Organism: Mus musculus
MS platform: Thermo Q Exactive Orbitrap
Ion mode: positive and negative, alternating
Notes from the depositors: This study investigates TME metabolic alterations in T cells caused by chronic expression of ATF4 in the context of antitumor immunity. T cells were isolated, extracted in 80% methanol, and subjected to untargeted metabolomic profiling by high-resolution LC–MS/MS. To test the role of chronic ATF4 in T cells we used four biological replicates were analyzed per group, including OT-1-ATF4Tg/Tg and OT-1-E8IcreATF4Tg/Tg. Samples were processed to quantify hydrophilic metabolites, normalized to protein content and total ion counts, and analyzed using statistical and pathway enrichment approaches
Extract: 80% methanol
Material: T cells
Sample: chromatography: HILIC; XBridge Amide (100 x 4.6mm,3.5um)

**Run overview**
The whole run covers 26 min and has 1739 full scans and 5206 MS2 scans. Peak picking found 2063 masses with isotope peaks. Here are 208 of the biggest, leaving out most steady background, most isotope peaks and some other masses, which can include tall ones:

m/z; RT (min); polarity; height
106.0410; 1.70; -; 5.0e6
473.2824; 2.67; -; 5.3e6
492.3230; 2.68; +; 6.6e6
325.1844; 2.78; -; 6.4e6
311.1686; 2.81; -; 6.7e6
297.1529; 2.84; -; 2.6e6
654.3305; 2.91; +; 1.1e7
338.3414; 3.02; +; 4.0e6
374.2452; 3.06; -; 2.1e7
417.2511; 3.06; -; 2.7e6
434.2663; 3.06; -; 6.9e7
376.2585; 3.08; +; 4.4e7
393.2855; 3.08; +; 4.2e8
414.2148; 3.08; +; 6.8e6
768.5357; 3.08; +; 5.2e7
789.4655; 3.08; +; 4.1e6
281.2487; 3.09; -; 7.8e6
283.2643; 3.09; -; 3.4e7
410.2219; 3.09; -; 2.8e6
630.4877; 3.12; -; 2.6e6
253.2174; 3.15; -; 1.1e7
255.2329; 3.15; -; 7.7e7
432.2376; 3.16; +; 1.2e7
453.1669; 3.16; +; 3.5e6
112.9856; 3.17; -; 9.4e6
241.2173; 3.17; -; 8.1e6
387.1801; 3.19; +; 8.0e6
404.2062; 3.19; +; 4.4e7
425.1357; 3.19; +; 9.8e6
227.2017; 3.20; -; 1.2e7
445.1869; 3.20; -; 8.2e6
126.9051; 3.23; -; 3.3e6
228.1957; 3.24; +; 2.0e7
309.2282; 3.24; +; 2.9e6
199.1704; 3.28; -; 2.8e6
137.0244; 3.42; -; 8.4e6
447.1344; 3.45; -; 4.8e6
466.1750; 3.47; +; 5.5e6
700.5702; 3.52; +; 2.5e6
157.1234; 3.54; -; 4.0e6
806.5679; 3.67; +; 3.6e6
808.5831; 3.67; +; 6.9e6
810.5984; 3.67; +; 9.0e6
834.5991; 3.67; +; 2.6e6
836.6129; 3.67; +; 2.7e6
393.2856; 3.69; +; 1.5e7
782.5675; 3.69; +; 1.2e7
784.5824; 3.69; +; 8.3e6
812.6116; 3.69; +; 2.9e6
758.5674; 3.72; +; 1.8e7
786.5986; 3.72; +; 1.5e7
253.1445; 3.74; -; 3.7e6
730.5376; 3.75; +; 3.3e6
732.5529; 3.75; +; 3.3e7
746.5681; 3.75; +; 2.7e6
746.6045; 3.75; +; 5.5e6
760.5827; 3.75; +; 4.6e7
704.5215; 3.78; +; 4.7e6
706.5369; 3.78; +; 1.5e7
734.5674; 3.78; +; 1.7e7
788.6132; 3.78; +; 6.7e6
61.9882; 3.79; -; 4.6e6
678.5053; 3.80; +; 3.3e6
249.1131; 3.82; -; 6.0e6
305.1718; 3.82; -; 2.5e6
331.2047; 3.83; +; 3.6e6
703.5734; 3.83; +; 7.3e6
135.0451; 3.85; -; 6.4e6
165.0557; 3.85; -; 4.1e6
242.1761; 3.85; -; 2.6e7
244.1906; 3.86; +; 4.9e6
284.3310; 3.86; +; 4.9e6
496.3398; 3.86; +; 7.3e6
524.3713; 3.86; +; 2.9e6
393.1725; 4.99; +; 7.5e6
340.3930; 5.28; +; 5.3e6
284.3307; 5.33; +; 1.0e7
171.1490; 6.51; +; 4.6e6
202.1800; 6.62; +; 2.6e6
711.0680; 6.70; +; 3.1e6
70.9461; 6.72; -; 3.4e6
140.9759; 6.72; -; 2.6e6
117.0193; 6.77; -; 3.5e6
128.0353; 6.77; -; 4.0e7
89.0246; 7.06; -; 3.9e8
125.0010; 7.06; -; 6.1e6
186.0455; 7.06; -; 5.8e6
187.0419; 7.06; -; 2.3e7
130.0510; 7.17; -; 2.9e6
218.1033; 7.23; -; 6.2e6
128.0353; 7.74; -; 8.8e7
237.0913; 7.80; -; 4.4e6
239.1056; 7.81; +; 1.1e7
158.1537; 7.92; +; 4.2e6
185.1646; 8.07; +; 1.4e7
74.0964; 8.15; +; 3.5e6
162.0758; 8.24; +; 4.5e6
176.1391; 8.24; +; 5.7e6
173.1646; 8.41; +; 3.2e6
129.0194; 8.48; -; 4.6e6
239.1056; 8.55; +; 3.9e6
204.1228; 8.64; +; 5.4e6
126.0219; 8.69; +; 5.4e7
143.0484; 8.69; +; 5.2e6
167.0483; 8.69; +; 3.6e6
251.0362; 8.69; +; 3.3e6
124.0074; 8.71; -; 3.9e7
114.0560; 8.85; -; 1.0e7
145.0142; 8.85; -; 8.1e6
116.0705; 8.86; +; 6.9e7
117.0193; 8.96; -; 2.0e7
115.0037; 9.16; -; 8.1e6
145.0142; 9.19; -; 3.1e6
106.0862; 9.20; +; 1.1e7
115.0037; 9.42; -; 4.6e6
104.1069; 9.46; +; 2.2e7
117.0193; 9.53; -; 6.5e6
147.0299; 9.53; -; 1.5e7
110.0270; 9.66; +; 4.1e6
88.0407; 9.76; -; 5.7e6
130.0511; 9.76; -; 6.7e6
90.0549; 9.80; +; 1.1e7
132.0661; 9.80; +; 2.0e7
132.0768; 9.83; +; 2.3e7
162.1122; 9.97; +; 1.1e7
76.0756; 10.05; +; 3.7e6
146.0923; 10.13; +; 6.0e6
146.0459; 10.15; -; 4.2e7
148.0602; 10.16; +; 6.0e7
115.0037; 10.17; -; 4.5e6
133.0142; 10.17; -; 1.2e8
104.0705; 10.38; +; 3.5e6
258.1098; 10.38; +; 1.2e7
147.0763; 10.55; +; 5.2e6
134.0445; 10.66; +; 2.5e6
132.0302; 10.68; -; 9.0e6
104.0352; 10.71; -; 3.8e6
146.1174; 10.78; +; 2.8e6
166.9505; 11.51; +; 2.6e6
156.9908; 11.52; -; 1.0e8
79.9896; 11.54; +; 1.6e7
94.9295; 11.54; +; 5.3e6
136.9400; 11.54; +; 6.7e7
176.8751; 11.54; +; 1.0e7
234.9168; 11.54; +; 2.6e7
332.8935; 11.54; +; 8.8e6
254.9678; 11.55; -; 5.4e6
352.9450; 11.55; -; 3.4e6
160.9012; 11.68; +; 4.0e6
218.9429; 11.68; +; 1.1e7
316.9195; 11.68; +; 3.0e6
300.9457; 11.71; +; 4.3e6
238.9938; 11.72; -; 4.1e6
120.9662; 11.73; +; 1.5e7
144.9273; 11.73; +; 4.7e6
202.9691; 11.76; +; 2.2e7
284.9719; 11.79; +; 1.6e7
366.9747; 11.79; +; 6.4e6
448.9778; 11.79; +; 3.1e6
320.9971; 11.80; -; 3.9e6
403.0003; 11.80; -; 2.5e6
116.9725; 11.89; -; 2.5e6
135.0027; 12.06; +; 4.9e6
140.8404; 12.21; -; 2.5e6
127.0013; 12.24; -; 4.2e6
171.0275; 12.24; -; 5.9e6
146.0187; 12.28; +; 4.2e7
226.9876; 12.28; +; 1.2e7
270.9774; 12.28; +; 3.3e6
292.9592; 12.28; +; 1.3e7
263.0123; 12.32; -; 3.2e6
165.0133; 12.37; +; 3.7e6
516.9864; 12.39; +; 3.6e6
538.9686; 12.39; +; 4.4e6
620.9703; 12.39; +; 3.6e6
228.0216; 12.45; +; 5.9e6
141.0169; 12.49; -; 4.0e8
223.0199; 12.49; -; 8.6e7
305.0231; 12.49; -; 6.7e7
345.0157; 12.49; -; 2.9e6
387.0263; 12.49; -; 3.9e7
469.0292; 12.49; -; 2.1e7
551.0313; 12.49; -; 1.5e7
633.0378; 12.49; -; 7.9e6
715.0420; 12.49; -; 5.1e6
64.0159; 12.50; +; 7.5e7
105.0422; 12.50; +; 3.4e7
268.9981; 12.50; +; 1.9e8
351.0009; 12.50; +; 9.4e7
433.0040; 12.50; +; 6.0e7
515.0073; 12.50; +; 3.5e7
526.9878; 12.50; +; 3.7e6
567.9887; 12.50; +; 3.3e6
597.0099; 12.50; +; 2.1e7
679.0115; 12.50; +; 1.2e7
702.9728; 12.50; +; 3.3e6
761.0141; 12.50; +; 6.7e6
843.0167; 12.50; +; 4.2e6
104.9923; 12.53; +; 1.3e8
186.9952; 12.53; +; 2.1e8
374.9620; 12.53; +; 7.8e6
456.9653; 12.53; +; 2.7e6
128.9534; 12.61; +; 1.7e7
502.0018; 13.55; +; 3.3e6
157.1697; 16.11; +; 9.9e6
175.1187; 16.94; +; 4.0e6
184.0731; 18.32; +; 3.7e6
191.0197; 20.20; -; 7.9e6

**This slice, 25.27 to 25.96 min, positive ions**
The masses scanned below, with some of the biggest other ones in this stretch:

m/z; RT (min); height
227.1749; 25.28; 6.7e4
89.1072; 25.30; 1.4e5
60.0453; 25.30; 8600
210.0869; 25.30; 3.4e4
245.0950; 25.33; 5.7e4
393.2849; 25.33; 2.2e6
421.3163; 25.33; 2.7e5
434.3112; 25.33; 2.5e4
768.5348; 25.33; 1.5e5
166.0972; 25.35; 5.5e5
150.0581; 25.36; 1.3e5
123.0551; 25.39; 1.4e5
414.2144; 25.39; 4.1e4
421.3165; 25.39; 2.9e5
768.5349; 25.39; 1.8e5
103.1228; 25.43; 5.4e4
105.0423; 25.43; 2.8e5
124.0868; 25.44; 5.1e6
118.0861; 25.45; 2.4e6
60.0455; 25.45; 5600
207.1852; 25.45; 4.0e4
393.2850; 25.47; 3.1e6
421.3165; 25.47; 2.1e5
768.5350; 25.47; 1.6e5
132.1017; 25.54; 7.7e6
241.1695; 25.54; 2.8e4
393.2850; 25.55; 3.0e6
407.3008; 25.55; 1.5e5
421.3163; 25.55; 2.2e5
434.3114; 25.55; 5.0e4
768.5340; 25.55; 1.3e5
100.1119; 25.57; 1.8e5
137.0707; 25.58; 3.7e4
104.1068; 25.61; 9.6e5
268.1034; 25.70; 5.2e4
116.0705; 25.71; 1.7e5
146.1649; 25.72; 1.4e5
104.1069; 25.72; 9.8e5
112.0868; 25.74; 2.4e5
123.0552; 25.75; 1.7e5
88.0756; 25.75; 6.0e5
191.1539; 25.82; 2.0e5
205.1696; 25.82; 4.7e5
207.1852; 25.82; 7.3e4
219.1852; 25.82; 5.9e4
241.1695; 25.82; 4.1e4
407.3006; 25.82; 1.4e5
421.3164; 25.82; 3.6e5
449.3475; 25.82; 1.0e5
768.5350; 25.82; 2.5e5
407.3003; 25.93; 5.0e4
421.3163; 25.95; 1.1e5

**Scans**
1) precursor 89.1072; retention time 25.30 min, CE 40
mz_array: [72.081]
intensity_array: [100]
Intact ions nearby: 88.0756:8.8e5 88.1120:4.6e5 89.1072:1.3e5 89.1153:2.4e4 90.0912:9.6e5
Precursor loses NH3 to 72.081. Ion C4H13N2+, likely [M+H]+ of C4H12N2; structure open. (p = 0.87) Class: Organonitrogen compounds. The spectrum may be mixed.
Chance of each structure for C4H12N2 [M+H]+: Putrescine, NCCCCN 0.18; 1,1-Dimethylethylenediamine, CN(C)CCN 0.09; none of these 0.73

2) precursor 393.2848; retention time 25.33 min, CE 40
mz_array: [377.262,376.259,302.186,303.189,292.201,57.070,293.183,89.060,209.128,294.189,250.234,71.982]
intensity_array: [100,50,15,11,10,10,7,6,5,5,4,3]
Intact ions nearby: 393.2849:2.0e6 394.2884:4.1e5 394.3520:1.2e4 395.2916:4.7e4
Precursor loses NH3 to 376.259. Best ion formula, uncertain: C21H37N4O3+. Some main peaks are unassigned, so the spectrum may be mixed.

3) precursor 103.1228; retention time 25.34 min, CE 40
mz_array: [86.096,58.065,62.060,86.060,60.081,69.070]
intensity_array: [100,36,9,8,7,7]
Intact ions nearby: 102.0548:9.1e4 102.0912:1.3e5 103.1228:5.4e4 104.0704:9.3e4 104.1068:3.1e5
Precursor loses NH3 to 86.096, C2H7N to 58.065. [M+H]+ of C5H14N2, probably Cadaverine, NCCCCCN. (p = 0.74). Class: Organonitrogen compounds.
Chance of each structure for C5H14N2 [M+H]+: Cadaverine, NCCCCCN 0.74; none of these 0.26

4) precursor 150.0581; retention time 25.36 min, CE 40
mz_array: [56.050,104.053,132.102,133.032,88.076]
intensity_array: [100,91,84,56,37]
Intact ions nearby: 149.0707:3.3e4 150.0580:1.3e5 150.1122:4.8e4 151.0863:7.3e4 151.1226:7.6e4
Precursor loses NH3 to 133.032, CH2O2 to 104.053. [M+H]+ of C5H11NO2S; best candidate, uncertain: Methionine, CSCCC(N)C(=O)O. (p = 0.52). Class: Carboxylic acids and derivatives.
Chance of each structure for C5H11NO2S [M+H]+: Methionine, CSCCC(N)C(=O)O 0.52; none of these 0.48

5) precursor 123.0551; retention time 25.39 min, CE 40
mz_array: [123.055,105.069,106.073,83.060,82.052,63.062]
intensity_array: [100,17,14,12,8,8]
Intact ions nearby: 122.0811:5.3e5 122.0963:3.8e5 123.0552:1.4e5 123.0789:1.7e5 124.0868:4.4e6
Best ion formula, uncertain: C6H7N2O+. The spectrum may be mixed.

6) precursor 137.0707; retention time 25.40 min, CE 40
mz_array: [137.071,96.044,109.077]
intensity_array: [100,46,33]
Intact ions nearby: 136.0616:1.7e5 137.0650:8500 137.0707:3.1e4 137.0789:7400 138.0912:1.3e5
Precursor loses CO to 109.077. The ion is C7H9N2O+. A better scan would help confirm this. (p = 0.98) The spectrum may be mixed.

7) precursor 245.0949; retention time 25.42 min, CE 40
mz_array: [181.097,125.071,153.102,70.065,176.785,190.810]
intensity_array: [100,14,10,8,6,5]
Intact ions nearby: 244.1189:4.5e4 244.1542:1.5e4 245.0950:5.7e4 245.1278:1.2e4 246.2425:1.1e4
Tentatively Cyclo(L-Pro-OMet), C[S+]([O-])CCC1NC(=O)C2CCCN2C1=O or a related isomer (C10H16N2O3S, [M+H]+). (p = 0.61) Class: Carboxylic acids and derivatives.

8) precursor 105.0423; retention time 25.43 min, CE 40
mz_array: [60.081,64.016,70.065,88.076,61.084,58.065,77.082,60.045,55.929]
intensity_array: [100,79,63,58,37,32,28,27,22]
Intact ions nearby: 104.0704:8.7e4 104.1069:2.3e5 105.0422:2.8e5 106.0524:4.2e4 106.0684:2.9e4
Best ion formula, uncertain: C4H6N2Na+. Another ion of the same compound would help confirm this.

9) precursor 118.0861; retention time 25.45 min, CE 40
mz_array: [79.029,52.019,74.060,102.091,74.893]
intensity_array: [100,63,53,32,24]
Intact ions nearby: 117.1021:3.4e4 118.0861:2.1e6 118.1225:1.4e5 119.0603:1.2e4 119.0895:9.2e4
The ion is C5H12NO2+.

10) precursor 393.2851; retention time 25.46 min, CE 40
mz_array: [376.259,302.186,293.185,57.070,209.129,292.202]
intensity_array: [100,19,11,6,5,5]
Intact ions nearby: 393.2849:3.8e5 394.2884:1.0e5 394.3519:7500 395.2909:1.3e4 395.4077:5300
Precursor loses NH3 to 376.259. [M+NH4]+ of C21H33N3O3; best candidate, uncertain: CC(C)(C)C(=O)Nc1cc(NC(=O)C(C)(C)C)cc(NC(=O)C(C)(C)C)c1. (p = 0.65). Class: Benzene and substituted derivatives.
Chance of each structure for C21H33N3O3 [M+NH4]+: CC(C)(C)C(=O)Nc1cc(NC(=O)C(C)(C)C)cc(NC(=O)C(C)(C)C)c1 0.65; N-[3,5-bis(2-methylbutanoylamino)phenyl]-2-methylbutanamide, CCC(C)C(=O)Nc1cc(NC(=O)C(C)CC)cc(NC(=O)C(C)CC)c1 0.05; none of these 0.30

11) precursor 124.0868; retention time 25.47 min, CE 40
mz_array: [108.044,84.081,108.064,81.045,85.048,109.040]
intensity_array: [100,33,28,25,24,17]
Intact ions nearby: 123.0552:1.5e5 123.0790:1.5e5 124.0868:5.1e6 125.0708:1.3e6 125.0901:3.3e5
Best ion formula, uncertain: C6H10N3+. Some main peaks are unassigned, so the spectrum may be mixed.

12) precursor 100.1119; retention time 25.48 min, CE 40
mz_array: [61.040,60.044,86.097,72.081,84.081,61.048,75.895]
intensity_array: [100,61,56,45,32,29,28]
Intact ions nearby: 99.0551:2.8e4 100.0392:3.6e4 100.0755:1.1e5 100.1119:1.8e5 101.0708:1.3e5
Precursor loses C2H4 to 72.081. Best ion formula, uncertain: C6H14N+. Some main peaks are unassigned, so the spectrum may be mixed.

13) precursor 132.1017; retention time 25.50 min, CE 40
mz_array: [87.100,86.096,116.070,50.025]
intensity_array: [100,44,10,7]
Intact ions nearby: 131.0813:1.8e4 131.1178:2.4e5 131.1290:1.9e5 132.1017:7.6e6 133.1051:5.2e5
Precursor loses CH2O2 to 86.096. Ion C6H14NO2+, likely [M+H]+ of C6H13NO2; structure open. Some main peaks are unassigned, so the spectrum may be mixed.

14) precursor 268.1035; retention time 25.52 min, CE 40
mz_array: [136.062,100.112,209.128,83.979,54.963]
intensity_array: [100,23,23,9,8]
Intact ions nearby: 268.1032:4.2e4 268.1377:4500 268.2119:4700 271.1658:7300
Precursor loses C5H8O4 to 136.062. Best ion formula, uncertain: C10H14N5O4+. (p = 0.88).
Chance of each structure for C10H13N5O4 [M+H]+: 2-(hydroxymethyl)-5-(2-imino-1H-purin-9-yl)oxolane-3,4-diol, N=c1nc2c(c[nH]1)ncn2C1OC(CO)C(O)C1O 0.12; Adenosine, Nc1ncnc2c1ncn2C1OC(CO)C(O)C1O 0.05; none of these 0.83

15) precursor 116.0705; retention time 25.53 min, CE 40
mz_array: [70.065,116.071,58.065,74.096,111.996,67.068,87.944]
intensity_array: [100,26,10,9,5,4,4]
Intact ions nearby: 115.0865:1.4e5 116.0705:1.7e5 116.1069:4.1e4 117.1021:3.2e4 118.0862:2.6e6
Precursor loses CH2O2 to 70.065. [M+H]+ of C5H9NO2; best candidate, uncertain: Proline, O=C(O)C1CCCN1. (p = 0.69).
Chance of each structure for C5H9NO2 [M+H]+: Proline, O=C(O)C1CCCN1 0.69; 2-(prop-1-enylamino)acetic acid, CC=CNCC(=O)O 0.03; none of these 0.28

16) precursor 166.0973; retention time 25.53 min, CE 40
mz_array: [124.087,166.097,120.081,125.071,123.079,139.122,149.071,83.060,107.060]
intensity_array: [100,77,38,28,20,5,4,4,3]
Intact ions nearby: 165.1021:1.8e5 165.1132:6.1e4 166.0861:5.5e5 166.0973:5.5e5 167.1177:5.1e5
Precursor loses C2H2O to 124.087. Ion C8H12N3O+, likely [M+H]+ of C8H11N3O; structure open. (p = 0.84) The spectrum may be mixed.

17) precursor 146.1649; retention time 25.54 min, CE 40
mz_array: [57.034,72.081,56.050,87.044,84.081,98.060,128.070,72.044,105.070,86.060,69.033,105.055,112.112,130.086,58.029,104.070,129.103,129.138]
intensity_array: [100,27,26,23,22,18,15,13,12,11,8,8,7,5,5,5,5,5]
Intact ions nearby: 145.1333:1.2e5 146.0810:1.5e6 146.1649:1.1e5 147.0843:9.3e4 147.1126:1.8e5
The ion is C7H20N3+. The spectrum may be mixed.

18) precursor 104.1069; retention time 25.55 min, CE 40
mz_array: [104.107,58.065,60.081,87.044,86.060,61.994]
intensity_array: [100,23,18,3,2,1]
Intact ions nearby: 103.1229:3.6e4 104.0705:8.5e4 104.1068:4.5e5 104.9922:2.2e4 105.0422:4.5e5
Precursor loses C2H6O to 58.065. Tentatively Choline, C[N+](C)(C)CCO or a related isomer (C5H14NO, [M]+). (p = 0.60). Class: Organonitrogen compounds.
Chance of each structure for C5H14NO [M]+: Choline, C[N+](C)(C)CCO 0.45; none of these 0.55

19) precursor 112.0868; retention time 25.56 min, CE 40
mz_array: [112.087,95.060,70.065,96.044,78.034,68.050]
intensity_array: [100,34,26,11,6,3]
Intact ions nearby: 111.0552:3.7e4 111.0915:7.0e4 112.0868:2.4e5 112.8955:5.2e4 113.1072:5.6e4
Precursor loses NH3 to 95.060. Ion C5H10N3+, likely [M+H]+ of C5H9N3; structure open. (p = 0.74).
Chance of each structure for C5H9N3 [M+H]+: 2,5-dihydropyrrole-1-carboximidamide, N=C(N)N1CC=CC1 0.09; 5-imino-3,4-dihydro-2H-pyridin-6-amine, N=C1CCCN=C1N 0.06; none of these 0.85

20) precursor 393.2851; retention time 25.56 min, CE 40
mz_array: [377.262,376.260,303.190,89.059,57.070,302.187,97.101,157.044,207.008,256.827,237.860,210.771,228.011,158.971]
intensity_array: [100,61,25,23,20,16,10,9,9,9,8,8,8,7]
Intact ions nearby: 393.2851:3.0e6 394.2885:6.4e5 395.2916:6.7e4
Precursor loses NH3 to 376.260. Best ion formula, uncertain: C21H37N4O3+. (p = 0.72).
Chance of each structure for C21H33N3O3 [M+NH4]+: CC(C)(C)C(=O)Nc1cc(NC(=O)C(C)(C)C)cc(NC(=O)C(C)(C)C)c1 0.53; none of these 0.47

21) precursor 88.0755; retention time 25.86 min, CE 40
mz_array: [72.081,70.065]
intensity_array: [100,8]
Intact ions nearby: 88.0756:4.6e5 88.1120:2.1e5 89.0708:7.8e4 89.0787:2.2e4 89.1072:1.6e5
The ion is C4H10NO+.

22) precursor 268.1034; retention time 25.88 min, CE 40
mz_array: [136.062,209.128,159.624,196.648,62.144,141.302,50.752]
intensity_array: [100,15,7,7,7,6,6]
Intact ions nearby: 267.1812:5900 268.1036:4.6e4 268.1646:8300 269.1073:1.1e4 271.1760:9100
Precursor loses C5H8O4 to 136.062. Ion C10H14N5O4+, likely [M+H]+ of C10H13N5O4; structure open. A better scan would help confirm this. (p = 0.73).
Chance of each structure for C10H13N5O4 [M+H]+: Adenosine, Nc1ncnc2c1ncn2C1OC(CO)C(O)C1O 0.29; none of these 0.71

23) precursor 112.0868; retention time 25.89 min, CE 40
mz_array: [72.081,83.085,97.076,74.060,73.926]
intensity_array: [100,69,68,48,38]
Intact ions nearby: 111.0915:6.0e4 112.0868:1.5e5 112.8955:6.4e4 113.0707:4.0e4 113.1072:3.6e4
The ion is C5H10N3+.

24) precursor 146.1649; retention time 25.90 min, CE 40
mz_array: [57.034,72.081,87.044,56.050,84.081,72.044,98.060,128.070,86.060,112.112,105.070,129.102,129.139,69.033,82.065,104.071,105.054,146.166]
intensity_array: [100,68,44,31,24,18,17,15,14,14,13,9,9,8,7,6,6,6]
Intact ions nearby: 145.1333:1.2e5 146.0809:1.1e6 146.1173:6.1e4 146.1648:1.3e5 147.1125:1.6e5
The ion is C7H20N3+. The spectrum may be mixed.

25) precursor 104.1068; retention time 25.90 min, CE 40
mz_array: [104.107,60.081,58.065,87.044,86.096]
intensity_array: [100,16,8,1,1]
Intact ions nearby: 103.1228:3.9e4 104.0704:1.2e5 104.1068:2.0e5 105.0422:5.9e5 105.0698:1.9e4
Precursor loses C2H6O to 58.065. Tentatively Choline, C[N+](C)(C)CCO or a related isomer (C5H14NO, [M]+). (p = 0.62).
Chance of each structure for C5H14NO [M]+: Choline, C[N+](C)(C)CCO 0.47; none of these 0.53

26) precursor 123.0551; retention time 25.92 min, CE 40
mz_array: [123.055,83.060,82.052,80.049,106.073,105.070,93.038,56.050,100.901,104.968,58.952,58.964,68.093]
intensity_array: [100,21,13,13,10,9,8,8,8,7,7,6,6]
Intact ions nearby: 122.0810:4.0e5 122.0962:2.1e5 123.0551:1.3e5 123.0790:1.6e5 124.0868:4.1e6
Precursor loses HNCO to 80.049. Ion C6H7N2O+, likely [M+H]+ of C6H6N2O; structure open. The spectrum may be mixed.

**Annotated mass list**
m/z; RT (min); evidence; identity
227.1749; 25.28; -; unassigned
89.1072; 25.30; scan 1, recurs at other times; probably C4H12N2 [M+H]+ (the spectrum may be mixed) (perhaps background, or a peak's tail)
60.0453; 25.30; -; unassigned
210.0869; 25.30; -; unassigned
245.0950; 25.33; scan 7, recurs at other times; tentatively Cyclo(L-Pro-OMet) or an isomer, C10H16N2O3S [M+H]+ (perhaps background, or a peak's tail)
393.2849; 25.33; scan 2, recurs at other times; tentatively C21H37N4O3+ (the spectrum may be mixed) (perhaps background, or a peak's tail)
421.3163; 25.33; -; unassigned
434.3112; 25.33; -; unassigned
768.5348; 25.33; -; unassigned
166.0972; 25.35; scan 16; probably C8H11N3O [M+H]+ (the spectrum may be mixed)
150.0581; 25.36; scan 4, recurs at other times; tentatively Methionine, C5H11NO2S [M+H]+ (perhaps background, or a peak's tail)
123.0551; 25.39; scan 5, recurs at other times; tentatively C6H7N2O+ (the spectrum may be mixed) (perhaps background, or a peak's tail)
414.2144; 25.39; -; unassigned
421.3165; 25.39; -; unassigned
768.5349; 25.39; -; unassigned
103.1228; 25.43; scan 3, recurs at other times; likely Cadaverine, C5H14N2 [M+H]+ (perhaps background, or a peak's tail)
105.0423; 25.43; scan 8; tentatively C4H6N2Na+
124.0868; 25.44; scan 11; tentatively C6H10N3+ (the spectrum may be mixed)
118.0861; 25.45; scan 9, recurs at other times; probably C5H12NO2+ (perhaps background, or a peak's tail)
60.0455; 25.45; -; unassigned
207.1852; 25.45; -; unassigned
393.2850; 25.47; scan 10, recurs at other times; tentatively CC(C)(C)C(=O)Nc1cc(NC(=O)C(C)(C)C)cc(NC(=O)C(C)(C)C)c1, C21H33N3O3 [M+NH4]+, usually a lab contaminant (perhaps background, or a peak's tail)
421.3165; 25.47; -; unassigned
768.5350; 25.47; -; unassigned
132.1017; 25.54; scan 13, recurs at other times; probably C6H13NO2 [M+H]+ (the spectrum may be mixed) (perhaps background, or a peak's tail)
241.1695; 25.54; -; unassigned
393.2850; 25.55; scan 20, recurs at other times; tentatively C21H37N4O3+ (perhaps background, or a peak's tail)
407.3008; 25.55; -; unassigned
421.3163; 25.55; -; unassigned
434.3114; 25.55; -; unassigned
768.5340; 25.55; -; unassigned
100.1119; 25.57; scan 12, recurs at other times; tentatively C6H14N+ (the spectrum may be mixed) (perhaps background, or a peak's tail)
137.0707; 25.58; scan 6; probably C7H9N2O+ (the spectrum may be mixed)
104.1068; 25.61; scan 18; tentatively Choline or an isomer, C5H14NO [M]+
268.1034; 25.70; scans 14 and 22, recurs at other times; probably C10H13N5O4 [M+H]+ (perhaps background, or a peak's tail)
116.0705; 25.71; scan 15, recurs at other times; tentatively Proline, C5H9NO2 [M+H]+ (perhaps background, or a peak's tail)
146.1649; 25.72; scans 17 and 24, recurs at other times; probably C7H20N3+ (the spectrum may be mixed) (perhaps background, or a peak's tail)
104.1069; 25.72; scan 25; tentatively Choline or an isomer, C5H14NO [M]+
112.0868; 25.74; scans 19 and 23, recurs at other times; probably C5H9N3 [M+H]+ (perhaps background, or a peak's tail)
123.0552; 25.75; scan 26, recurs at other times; probably C6H6N2O [M+H]+ (the spectrum may be mixed) (perhaps background, or a peak's tail)
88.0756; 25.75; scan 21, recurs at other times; probably C4H10NO+ (perhaps background, or a peak's tail)
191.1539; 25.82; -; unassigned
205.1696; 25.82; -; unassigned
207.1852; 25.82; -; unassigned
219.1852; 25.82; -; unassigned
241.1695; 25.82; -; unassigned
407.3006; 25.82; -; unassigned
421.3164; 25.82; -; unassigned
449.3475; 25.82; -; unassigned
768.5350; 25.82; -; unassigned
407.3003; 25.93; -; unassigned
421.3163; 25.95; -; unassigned